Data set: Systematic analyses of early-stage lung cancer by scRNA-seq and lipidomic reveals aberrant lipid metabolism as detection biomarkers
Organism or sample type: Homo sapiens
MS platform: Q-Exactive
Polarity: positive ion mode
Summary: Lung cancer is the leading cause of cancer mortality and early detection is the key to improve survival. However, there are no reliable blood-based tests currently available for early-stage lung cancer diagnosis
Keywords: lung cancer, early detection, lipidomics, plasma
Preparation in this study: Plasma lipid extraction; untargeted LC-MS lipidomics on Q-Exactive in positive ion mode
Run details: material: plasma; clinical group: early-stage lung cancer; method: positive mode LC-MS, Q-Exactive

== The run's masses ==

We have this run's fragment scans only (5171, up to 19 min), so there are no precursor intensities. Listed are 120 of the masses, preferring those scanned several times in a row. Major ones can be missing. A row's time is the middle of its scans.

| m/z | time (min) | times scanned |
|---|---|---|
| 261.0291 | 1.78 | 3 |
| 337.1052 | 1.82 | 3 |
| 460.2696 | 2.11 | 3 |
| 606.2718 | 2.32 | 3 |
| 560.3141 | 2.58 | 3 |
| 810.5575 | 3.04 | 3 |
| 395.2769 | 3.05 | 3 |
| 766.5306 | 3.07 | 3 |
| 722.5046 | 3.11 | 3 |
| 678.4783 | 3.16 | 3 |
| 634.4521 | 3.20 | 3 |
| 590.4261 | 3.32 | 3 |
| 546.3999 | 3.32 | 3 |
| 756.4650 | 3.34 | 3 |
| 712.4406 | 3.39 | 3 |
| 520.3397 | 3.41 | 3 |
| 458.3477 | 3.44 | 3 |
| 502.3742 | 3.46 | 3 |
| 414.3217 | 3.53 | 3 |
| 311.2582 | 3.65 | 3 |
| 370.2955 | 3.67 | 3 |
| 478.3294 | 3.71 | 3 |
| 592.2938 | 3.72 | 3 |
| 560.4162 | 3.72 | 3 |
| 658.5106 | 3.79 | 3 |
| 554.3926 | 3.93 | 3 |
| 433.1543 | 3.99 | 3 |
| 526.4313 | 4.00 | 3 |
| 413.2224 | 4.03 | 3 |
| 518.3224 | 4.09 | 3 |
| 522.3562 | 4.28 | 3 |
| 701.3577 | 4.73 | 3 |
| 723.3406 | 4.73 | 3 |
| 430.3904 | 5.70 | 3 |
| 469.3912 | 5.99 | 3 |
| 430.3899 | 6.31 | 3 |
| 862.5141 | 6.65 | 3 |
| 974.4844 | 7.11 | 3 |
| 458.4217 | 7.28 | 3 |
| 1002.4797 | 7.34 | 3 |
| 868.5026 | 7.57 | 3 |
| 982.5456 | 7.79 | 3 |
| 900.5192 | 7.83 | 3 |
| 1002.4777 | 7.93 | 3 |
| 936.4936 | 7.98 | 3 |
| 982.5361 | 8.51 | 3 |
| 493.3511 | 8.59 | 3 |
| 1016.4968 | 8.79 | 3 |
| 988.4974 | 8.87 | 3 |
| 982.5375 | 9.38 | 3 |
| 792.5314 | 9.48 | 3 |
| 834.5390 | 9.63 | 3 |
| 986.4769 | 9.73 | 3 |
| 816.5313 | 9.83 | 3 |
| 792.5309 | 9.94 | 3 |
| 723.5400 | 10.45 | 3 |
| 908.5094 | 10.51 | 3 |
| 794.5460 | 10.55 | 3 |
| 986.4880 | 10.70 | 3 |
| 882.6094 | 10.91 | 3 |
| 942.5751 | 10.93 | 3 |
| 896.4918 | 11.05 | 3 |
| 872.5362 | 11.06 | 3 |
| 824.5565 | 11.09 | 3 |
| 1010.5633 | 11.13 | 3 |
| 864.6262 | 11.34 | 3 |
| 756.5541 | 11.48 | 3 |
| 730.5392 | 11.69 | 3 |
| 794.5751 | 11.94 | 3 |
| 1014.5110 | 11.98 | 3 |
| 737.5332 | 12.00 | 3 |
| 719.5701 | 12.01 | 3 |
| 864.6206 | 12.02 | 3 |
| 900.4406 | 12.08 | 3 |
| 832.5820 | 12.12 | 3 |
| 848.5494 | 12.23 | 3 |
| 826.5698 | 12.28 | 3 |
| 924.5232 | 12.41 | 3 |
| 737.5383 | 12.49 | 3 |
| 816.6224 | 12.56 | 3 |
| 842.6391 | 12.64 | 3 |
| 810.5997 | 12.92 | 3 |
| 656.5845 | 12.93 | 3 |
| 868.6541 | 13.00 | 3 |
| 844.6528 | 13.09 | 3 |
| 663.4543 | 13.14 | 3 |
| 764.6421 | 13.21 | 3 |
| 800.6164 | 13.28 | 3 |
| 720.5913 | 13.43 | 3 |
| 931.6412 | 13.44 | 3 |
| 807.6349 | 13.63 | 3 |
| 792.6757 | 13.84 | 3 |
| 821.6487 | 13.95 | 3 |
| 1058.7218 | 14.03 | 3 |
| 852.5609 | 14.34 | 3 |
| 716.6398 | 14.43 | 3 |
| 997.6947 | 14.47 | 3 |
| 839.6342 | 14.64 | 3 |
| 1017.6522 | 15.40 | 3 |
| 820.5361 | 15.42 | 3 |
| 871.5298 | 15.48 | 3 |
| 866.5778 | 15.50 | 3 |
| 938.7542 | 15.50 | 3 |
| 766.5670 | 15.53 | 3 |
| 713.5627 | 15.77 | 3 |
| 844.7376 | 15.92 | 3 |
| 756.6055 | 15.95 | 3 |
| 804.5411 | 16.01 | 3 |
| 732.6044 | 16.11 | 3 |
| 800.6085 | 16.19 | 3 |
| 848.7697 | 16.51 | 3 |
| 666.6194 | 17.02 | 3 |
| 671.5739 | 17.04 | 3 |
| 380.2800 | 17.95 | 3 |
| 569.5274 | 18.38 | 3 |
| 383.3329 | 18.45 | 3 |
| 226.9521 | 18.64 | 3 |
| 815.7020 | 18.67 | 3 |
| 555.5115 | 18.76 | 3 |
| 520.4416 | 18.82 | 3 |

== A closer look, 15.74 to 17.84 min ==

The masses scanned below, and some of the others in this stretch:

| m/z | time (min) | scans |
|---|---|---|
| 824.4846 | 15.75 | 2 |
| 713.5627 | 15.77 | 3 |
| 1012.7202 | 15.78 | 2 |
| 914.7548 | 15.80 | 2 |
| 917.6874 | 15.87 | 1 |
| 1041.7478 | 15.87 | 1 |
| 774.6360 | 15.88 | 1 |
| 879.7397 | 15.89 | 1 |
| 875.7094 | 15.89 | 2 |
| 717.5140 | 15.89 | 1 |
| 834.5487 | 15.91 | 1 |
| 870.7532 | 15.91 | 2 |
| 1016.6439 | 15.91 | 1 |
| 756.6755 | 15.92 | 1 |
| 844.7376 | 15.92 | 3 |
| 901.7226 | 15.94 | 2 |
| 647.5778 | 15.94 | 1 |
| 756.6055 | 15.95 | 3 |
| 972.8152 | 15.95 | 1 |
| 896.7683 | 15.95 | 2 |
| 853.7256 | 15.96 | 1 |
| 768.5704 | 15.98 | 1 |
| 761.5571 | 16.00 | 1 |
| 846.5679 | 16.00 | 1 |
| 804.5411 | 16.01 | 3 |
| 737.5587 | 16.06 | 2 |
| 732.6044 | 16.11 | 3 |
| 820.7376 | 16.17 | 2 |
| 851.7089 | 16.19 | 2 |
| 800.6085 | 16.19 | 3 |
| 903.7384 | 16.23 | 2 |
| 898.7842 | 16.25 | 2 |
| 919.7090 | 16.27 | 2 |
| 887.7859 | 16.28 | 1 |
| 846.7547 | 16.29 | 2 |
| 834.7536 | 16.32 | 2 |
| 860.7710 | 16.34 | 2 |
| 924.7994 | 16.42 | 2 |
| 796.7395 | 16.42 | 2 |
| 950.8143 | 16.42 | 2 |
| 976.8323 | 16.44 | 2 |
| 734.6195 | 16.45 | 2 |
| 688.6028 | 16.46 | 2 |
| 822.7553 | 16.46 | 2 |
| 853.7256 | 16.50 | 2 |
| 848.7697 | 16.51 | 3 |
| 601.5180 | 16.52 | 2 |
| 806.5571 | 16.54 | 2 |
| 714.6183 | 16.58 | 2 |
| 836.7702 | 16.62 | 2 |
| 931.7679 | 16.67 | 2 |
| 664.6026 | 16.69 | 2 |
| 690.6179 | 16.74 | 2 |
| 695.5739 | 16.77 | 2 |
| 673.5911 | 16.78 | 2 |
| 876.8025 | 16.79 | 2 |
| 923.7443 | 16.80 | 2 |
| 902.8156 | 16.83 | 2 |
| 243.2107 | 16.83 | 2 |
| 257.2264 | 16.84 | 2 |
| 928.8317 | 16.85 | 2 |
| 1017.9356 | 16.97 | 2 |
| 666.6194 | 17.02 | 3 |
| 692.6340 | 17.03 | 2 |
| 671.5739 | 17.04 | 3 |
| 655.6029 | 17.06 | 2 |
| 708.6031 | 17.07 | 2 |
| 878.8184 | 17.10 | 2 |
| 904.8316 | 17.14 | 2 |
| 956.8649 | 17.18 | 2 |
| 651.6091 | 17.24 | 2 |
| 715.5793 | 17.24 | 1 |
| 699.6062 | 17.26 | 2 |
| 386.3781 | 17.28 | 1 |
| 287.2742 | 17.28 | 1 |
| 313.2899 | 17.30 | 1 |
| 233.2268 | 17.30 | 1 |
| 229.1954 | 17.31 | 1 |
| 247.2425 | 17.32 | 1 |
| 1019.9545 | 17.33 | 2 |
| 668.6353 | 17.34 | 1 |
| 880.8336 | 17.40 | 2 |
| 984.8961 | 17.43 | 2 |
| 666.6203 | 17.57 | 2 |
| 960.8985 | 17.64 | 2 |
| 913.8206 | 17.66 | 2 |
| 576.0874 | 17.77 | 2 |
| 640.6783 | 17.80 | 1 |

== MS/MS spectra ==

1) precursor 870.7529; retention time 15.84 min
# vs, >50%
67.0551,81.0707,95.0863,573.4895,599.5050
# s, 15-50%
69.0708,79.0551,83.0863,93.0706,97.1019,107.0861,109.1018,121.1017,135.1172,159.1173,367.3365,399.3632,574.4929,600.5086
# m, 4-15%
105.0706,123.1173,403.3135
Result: [M+NH4]+ of TG 52:5, C55H96O6 (rule-based lipid annotation). Sum composition; the individual chains are not resolved.

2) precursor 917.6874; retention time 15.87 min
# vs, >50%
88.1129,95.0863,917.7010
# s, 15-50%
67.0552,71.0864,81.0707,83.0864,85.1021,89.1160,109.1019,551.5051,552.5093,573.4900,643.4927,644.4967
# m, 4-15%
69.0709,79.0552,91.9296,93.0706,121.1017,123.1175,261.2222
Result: By mass alone: 109.1019 C8H13+, 95.0863 C7H11+, 88.1129 C5H14N+, 81.0707 C6H9+, 67.0552 C5H7+. Formula: undetermined. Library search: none.

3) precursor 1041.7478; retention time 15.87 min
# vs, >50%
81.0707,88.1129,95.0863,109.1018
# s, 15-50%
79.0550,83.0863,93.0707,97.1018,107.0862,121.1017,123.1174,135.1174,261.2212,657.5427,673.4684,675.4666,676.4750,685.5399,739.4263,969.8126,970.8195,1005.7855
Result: By mass alone: 109.1018 C8H13+, 95.0863 C7H11+, 88.1129 C5H14N+, 83.0863 C6H11+, 81.0707 C6H9+. Formula: undetermined. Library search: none.

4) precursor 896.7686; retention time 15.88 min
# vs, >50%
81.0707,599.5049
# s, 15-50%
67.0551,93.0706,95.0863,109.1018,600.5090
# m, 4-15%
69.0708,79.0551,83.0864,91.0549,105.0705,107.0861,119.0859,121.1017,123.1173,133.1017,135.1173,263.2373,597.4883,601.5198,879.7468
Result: Peaks explained: 599.5049 C39H67O4+, 109.1018 C8H13+, 95.0863 C7H11+, 93.0706 C7H9+, 81.0707 C6H9+, 67.0551 C5H7+. Lipid: TG 54:6 (C57H98O6, [M+NH4]+).

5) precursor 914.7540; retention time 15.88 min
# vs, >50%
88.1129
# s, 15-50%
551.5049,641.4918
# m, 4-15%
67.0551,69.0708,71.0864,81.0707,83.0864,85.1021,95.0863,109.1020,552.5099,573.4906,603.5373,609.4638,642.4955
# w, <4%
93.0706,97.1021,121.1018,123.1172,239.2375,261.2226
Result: By mass alone: 95.0863 C7H11+, 88.1129 C5H14N+, 81.0707 C6H9+, 71.0864 C5H11+, 67.0551 C5H7+. Formula: undetermined. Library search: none.

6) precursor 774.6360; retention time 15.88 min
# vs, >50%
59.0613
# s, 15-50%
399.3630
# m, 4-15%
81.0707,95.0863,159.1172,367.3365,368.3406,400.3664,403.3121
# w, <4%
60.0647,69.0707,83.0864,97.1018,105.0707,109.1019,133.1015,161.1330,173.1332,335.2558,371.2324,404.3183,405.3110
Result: By mass alone: 159.1172 C12H15+, 95.0863 C7H11+, 59.0613 C2H7N2+. Formula: undetermined. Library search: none.

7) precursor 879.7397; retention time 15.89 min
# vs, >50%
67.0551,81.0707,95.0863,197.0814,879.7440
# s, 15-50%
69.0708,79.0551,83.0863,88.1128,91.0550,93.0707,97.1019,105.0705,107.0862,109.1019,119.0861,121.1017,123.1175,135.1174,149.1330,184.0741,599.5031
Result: Appears at about the same time as scan 4, and the two masses fit one molecule, C57H98O6, as [M+NH4]+ there and [M+H]+ here. So this ion is probably C57H99O6+.

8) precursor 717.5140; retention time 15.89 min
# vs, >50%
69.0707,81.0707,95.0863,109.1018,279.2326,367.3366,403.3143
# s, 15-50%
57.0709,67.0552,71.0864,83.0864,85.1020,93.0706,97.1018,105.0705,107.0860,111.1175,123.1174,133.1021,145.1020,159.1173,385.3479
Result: By mass alone: 109.1018 C8H13+, 95.0863 C7H11+, 81.0707 C6H9+, 71.0864 C5H11+, 69.0707 C5H9+. Formula: undetermined. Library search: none.

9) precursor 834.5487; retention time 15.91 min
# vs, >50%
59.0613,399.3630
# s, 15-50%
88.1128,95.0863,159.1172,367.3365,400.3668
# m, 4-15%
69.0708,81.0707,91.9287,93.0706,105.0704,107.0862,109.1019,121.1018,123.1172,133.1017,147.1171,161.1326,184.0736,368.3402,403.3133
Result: By mass alone: 159.1172 C12H15+, 95.0863 C7H11+, 88.1128 C5H14N+, 81.0707 C6H9+, 59.0613 C2H7N2+. Formula: undetermined. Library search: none.

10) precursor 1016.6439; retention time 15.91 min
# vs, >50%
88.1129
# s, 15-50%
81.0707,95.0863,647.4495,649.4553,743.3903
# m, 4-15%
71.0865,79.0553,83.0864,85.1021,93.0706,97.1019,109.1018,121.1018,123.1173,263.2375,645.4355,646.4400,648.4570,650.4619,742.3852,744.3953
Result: By mass alone: 109.1018 C8H13+, 95.0863 C7H11+, 88.1129 C5H14N+, 83.0864 C6H11+, 81.0707 C6H9+. Formula: undetermined. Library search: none.

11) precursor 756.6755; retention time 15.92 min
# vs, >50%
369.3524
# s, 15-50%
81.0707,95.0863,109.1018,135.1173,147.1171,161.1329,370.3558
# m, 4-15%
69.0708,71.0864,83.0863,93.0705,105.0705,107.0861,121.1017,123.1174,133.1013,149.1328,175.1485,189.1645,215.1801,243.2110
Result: By mass alone: 161.1329 C12H17+, 135.1173 C10H15+, 109.1018 C8H13+, 95.0863 C7H11+, 81.0707 C6H9+. Tentative formulas, best first: C45H90NO7+ 0.33. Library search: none.

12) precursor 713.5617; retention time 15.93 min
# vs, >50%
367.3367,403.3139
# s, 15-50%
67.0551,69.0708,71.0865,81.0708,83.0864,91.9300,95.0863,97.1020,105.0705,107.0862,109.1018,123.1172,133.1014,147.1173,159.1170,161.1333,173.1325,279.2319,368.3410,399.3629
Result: By mass alone: 109.1018 C8H13+, 95.0863 C7H11+, 81.0708 C6H9+, 69.0708 C5H9+, 67.0551 C5H7+. Formula: undetermined. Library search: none.

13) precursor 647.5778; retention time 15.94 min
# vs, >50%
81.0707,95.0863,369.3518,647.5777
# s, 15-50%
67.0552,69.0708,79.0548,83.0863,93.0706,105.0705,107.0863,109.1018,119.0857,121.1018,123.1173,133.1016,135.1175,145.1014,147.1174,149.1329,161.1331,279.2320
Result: Peaks explained: 369.3518 C27H45+, 95.0863 C7H11+, 81.0707 C6H9+. A weak lead: CE 18:3, C45H74O2, [M+H]+. (p = 0.58)

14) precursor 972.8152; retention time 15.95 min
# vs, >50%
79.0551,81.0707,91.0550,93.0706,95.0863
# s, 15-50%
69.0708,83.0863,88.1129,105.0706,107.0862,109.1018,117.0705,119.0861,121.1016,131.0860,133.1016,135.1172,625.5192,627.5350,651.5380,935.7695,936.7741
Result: By mass alone: 95.0863 C7H11+, 93.0706 C7H9+, 91.0550 C7H7+, 81.0707 C6H9+, 79.0551 C6H7+. Formula: undetermined. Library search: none.

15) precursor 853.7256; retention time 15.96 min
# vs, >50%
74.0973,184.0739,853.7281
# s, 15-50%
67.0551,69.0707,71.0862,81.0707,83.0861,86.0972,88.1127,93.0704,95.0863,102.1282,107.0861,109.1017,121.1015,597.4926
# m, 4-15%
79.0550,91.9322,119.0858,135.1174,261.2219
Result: Appears at about the same time as scan 1, and together they fit one molecule, C55H96O6, as [M+NH4]+ there and [M+H]+ here. Without that clue: By mass alone: 109.1017 C8H13+, 95.0863 C7H11+, 81.0707 C6H9+, 74.0973 C4H12N+, 67.0551 C5H7+. Formula: undetermined. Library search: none.

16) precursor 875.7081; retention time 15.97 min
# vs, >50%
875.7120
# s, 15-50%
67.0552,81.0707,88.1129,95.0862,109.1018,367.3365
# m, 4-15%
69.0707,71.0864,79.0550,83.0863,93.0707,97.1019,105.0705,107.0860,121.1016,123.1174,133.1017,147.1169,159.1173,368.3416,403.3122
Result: Elutes with scan 1, and the two masses fit one molecule, C55H96O6, as [M+NH4]+ there and [M+Na]+ here. That would make the ion C55H96NaO6+.

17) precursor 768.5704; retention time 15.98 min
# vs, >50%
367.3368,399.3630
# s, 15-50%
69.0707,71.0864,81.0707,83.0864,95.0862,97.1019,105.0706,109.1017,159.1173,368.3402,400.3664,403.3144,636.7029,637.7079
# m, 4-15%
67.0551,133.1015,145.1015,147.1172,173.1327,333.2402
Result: By mass alone: 159.1173 C12H15+, 109.1017 C8H13+, 95.0862 C7H11+, 81.0707 C6H9+, 69.0707 C5H9+. Formula: undetermined. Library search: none.

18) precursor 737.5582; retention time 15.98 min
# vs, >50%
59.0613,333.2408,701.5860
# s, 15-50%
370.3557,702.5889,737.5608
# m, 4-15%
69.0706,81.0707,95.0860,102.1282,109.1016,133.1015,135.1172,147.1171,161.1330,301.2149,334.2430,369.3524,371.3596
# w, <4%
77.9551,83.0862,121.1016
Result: Losses from the precursor: HCl to 701.5860. By mass alone: 109.1016 C8H13+, 102.1282 C6H16N+, 95.0860 C7H11+, 81.0707 C6H9+, 59.0613 C2H7N2+. Formula: undetermined. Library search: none.

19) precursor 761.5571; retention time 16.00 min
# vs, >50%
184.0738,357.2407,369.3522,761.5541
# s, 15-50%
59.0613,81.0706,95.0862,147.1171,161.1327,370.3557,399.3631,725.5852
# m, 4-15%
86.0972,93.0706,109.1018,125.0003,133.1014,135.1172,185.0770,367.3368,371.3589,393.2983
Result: Losses from the precursor: HCl to 725.5852. By mass alone: 109.1018 C8H13+, 95.0862 C7H11+, 86.0972 C5H12N+, 81.0706 C6H9+, 59.0613 C2H7N2+. Formula: undetermined. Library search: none.

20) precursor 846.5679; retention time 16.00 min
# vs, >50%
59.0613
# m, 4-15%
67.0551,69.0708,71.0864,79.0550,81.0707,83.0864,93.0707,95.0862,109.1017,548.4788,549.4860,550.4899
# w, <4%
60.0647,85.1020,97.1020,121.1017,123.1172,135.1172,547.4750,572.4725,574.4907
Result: By mass alone: 95.0862 C7H11+, 81.0707 C6H9+, 69.0708 C5H9+, 67.0551 C5H7+, 59.0613 C2H7N2+. Formula: undetermined. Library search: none.

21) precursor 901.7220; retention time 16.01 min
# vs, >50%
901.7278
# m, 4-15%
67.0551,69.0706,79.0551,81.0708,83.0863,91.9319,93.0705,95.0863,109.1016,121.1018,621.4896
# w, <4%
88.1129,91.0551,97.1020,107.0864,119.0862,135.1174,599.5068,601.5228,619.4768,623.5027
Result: Appears at about the same time as scan 4, and the two masses fit one molecule, C57H98O6, as [M+NH4]+ there and [M+Na]+ here. The ion is then C57H98NaO6+.

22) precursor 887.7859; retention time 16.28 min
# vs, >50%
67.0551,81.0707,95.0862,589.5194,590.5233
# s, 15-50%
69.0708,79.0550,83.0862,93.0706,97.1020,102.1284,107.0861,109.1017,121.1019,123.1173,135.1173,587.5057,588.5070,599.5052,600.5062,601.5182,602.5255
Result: By mass alone: 109.1017 C8H13+, 102.1284 C6H16N+, 95.0862 C7H11+, 81.0707 C6H9+, 67.0551 C5H7+. Formula: undetermined. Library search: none. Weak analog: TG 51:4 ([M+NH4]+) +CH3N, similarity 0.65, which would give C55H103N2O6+.

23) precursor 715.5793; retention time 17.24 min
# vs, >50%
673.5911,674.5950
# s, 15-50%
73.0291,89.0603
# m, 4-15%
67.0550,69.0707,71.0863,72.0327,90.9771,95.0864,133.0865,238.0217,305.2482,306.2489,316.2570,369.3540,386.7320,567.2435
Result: Ion formula C47H80KO2+; adduct and structure open. This ion alone may not settle the call.

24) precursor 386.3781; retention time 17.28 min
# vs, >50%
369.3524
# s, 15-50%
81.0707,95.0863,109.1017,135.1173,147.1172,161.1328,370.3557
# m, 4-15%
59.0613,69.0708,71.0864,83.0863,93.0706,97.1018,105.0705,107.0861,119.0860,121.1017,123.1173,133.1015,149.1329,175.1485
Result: Ion formula C27H48N+; adduct and structure open. (p = 0.95)

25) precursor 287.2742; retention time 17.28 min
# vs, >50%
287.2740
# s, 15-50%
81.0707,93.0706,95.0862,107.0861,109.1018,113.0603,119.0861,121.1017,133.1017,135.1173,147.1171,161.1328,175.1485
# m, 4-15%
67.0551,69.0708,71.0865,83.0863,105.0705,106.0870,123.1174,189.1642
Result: Fragments: 175.1485 C13H19+, 135.1173 C10H15+, 95.0862 C7H11+. Ion formula C21H35+; adduct and structure open. (p = 0.99)

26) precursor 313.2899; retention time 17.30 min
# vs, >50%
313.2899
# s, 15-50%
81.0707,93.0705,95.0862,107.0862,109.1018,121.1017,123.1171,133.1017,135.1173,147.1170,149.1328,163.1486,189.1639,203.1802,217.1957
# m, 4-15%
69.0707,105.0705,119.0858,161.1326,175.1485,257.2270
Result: Assigned product ions: 95.0862 C7H11+, 81.0707 C6H9+. Ion formula C23H37+; adduct and structure open. (p = 0.90)

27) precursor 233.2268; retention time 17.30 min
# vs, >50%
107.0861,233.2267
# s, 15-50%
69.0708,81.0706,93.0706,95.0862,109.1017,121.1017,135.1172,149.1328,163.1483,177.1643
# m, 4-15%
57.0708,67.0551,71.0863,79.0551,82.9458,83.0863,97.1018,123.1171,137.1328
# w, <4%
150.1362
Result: Peaks explained: 149.1328 C11H17+, 121.1017 C9H13+, 107.0861 C8H11+, 95.0862 C7H11+, 93.0706 C7H9+, 81.0706 C6H9+. Ion formula C17H29+; adduct and structure open. (p = 1.00).
Ranked candidates for C17H30O [M+H-H2O]+: heptadeca-7,9,12-trien-6-ol, CCCCC=CCC=CC=CC(O)CCCCC: 0.11 | C=CCCCCCC(O)C=CC=CCCCCC (in silico): 0.04 | something else: 0.85

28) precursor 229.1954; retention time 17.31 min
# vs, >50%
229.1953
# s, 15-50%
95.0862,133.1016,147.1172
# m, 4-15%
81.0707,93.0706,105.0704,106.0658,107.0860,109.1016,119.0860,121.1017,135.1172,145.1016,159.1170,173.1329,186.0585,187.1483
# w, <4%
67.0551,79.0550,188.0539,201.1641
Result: Assigned product ions: 147.1172 C11H15+, 95.0862 C7H11+. Ion formula C17H25+; adduct and structure open. (p = 0.99)

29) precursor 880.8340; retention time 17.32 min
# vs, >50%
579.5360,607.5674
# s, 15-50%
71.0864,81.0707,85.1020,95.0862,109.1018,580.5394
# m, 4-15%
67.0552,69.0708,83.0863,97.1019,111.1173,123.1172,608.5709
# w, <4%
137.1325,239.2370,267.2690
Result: Assigned ions: 607.5674 C39H75O4+, 579.5360 C37H71O4+, 95.0862 C7H11+, 85.1020 C6H13+, 81.0707 C6H9+, 71.0864 C5H11+. [M+NH4]+ of TG 52:0, C55H106O6 (rule-based lipid annotation). Sum composition; the individual chains are not resolved.

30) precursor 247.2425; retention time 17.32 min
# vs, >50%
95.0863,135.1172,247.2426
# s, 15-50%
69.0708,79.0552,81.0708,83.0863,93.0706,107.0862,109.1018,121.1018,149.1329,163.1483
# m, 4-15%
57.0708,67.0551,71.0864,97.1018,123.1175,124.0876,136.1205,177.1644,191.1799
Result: Fragments: 135.1172 C10H15+, 121.1018 C9H13+, 107.0862 C8H11+, 95.0863 C7H11+. Ion formula C18H31+; adduct and structure open. (p = 1.00)

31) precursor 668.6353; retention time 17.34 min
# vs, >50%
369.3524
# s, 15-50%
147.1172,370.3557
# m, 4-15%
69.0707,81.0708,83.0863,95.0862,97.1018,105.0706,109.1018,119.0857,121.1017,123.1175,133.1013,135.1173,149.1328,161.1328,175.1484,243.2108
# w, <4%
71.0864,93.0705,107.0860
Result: Peaks explained: 369.3524 C27H45+, 161.1328 C12H17+, 147.1172 C11H15+, 109.1018 C8H13+. [M+NH4]+ of CE 18:1, C45H78O2 (rule-based lipid annotation). Double-bond position and branching are not determined.

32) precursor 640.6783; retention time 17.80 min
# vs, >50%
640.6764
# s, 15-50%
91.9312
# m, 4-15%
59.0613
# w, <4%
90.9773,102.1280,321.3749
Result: By mass alone: 102.1280 C6H16N+, 59.0613 C2H7N2+. Formula: undetermined. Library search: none.

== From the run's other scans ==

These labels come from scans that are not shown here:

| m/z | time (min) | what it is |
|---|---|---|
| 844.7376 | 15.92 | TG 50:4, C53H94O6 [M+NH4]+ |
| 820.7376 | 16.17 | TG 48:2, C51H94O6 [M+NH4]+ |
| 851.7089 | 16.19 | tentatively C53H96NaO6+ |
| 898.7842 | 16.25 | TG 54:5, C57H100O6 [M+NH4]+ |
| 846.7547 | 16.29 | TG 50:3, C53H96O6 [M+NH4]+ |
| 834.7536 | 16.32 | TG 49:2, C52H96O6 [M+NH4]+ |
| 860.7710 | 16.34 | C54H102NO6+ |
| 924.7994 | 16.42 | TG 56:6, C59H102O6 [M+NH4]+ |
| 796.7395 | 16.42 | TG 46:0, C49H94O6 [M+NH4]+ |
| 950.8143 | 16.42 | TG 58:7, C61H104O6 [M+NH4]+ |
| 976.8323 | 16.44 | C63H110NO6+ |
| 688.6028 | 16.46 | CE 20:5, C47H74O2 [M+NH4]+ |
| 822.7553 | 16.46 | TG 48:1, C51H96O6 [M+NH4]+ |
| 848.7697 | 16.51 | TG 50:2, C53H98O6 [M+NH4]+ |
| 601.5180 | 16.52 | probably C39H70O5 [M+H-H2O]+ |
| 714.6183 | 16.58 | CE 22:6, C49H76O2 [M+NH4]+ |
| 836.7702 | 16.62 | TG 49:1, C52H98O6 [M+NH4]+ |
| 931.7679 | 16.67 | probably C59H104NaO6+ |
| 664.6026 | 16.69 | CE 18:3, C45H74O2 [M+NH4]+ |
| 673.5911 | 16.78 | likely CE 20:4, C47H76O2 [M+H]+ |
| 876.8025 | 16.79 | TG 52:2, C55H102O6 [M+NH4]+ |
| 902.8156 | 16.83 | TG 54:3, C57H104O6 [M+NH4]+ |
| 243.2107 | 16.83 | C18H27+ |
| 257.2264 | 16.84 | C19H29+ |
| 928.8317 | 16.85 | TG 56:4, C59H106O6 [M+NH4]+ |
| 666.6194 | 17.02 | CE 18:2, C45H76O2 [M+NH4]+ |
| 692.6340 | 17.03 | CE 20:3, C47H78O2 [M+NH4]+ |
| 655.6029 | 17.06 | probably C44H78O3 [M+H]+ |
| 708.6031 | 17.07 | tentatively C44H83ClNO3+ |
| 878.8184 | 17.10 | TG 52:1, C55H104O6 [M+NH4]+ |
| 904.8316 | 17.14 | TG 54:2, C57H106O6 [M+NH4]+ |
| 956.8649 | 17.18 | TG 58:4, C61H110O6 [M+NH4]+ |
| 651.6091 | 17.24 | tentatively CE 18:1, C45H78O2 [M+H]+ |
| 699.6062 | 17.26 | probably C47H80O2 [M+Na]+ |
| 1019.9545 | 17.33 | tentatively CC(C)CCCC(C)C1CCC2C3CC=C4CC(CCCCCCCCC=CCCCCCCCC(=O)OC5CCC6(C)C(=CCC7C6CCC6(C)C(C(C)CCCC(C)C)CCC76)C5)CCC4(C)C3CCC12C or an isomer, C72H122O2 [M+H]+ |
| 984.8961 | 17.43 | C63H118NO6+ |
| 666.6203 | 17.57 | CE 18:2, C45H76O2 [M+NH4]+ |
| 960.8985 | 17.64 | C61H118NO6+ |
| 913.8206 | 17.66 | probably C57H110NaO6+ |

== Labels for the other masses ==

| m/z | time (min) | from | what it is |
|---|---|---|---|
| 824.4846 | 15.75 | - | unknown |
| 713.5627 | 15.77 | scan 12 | unknown |
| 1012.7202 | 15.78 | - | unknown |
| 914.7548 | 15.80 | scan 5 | unknown |
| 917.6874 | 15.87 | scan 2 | unknown |
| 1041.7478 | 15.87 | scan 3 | unknown |
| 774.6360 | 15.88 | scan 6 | unknown |
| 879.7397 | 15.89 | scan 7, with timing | probably [M+H]+ of the molecule that gives 896.7683 (TG 54:6) |
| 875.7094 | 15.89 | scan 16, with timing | probably [M+Na]+ of the molecule that gives 870.7532 (TG 52:5) |
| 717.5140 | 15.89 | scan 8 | unknown |
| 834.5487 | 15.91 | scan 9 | unknown |
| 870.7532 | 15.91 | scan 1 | TG 52:5, C55H96O6 [M+NH4]+ |
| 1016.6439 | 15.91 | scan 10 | unknown |
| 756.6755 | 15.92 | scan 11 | unknown |
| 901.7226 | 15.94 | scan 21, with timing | probably [M+Na]+ of the molecule that gives 896.7683 (TG 54:6) |
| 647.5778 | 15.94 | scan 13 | tentatively CE 18:3, C45H74O2 [M+H]+ |
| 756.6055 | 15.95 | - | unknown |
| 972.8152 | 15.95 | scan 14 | unknown |
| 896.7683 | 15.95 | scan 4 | TG 54:6, C57H98O6 [M+NH4]+ |
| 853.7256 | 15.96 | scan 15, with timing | probably [M+H]+ of the molecule that gives 870.7532 (TG 52:5) |
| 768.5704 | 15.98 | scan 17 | unknown |
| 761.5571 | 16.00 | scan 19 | unknown |
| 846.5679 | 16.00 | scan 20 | unknown |
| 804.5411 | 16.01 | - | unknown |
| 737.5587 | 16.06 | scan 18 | unknown |
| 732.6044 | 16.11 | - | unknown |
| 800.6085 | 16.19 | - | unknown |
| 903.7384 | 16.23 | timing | probably [M+Na]+ of the molecule that gives 898.7842 (TG 54:5) |
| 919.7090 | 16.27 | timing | probably [M+K]+ of the molecule that gives 898.7842 (TG 54:5) |
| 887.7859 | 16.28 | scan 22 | unknown |
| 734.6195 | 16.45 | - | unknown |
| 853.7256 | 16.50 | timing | probably [M+Na]+ of the molecule that gives 848.7697 (TG 50:2) |
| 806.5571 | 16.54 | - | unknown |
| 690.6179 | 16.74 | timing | probably [M+NH4]+ of the molecule that gives 673.5911 (likely CE 20:4) |
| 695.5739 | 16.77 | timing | probably [M+Na]+ of the molecule that gives 673.5911 (likely CE 20:4) |
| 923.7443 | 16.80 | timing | probably [M+K]+ of the molecule that gives 902.8156 (TG 54:3) |
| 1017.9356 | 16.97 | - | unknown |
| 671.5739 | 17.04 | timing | probably [M+Na]+ of the molecule that gives 666.6194 (CE 18:2) |
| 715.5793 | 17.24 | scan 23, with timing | probably [M+K]+ of the molecule that gives 699.6062 (C47H80O2) |
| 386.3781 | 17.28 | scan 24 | C27H48N+ |
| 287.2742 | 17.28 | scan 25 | C21H35+ |
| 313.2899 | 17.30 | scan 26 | C23H37+ |
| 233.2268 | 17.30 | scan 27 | C17H29+ |
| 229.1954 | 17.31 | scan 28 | C17H25+ |
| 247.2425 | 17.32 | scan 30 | C18H31+ |
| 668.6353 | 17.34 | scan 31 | CE 18:1, C45H78O2 [M+NH4]+ |
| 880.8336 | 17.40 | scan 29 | TG 52:0, C55H106O6 [M+NH4]+ |
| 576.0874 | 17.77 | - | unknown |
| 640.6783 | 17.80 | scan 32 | unknown |

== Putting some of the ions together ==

- At 15.91 min, 3 masses probably come from one molecule, TG 52:5 (C55H96O6): 870.7532 [M+NH4]+, 853.7256 [M+H]+ and 875.7094 [M+Na]+.
- At 15.95 min, 3 masses probably come from one molecule, TG 54:6 (C57H98O6): 896.7683 [M+NH4]+, 879.7397 [M+H]+ and 901.7226 [M+Na]+.
- At 16.25 min, 3 masses probably come from one molecule, TG 54:5 (C57H100O6): 898.7842 [M+NH4]+, 903.7384 [M+Na]+ and 919.7090 [M+K]+.
- At 16.51 min, 2 masses probably come from one molecule, TG 50:2 (C53H98O6): 848.7697 [M+NH4]+ and 853.7256 [M+Na]+.
- At 16.78 min, 3 masses probably come from one molecule, likely CE 20:4 (C47H76O2): 673.5911 [M+H]+, 695.5739 [M+Na]+ and 690.6179 [M+NH4]+.
- At 16.83 min, 2 masses probably come from one molecule, TG 54:3 (C57H104O6): 902.8156 [M+NH4]+ and 923.7443 [M+K]+.
- At 17.02 min, 2 masses probably come from one molecule, CE 18:2 (C45H76O2): 666.6194 [M+NH4]+ and 671.5739 [M+Na]+.
- At 17.26 min, 2 masses probably come from one molecule, C47H80O2: 699.6062 [M+Na]+ and 715.5793 [M+K]+.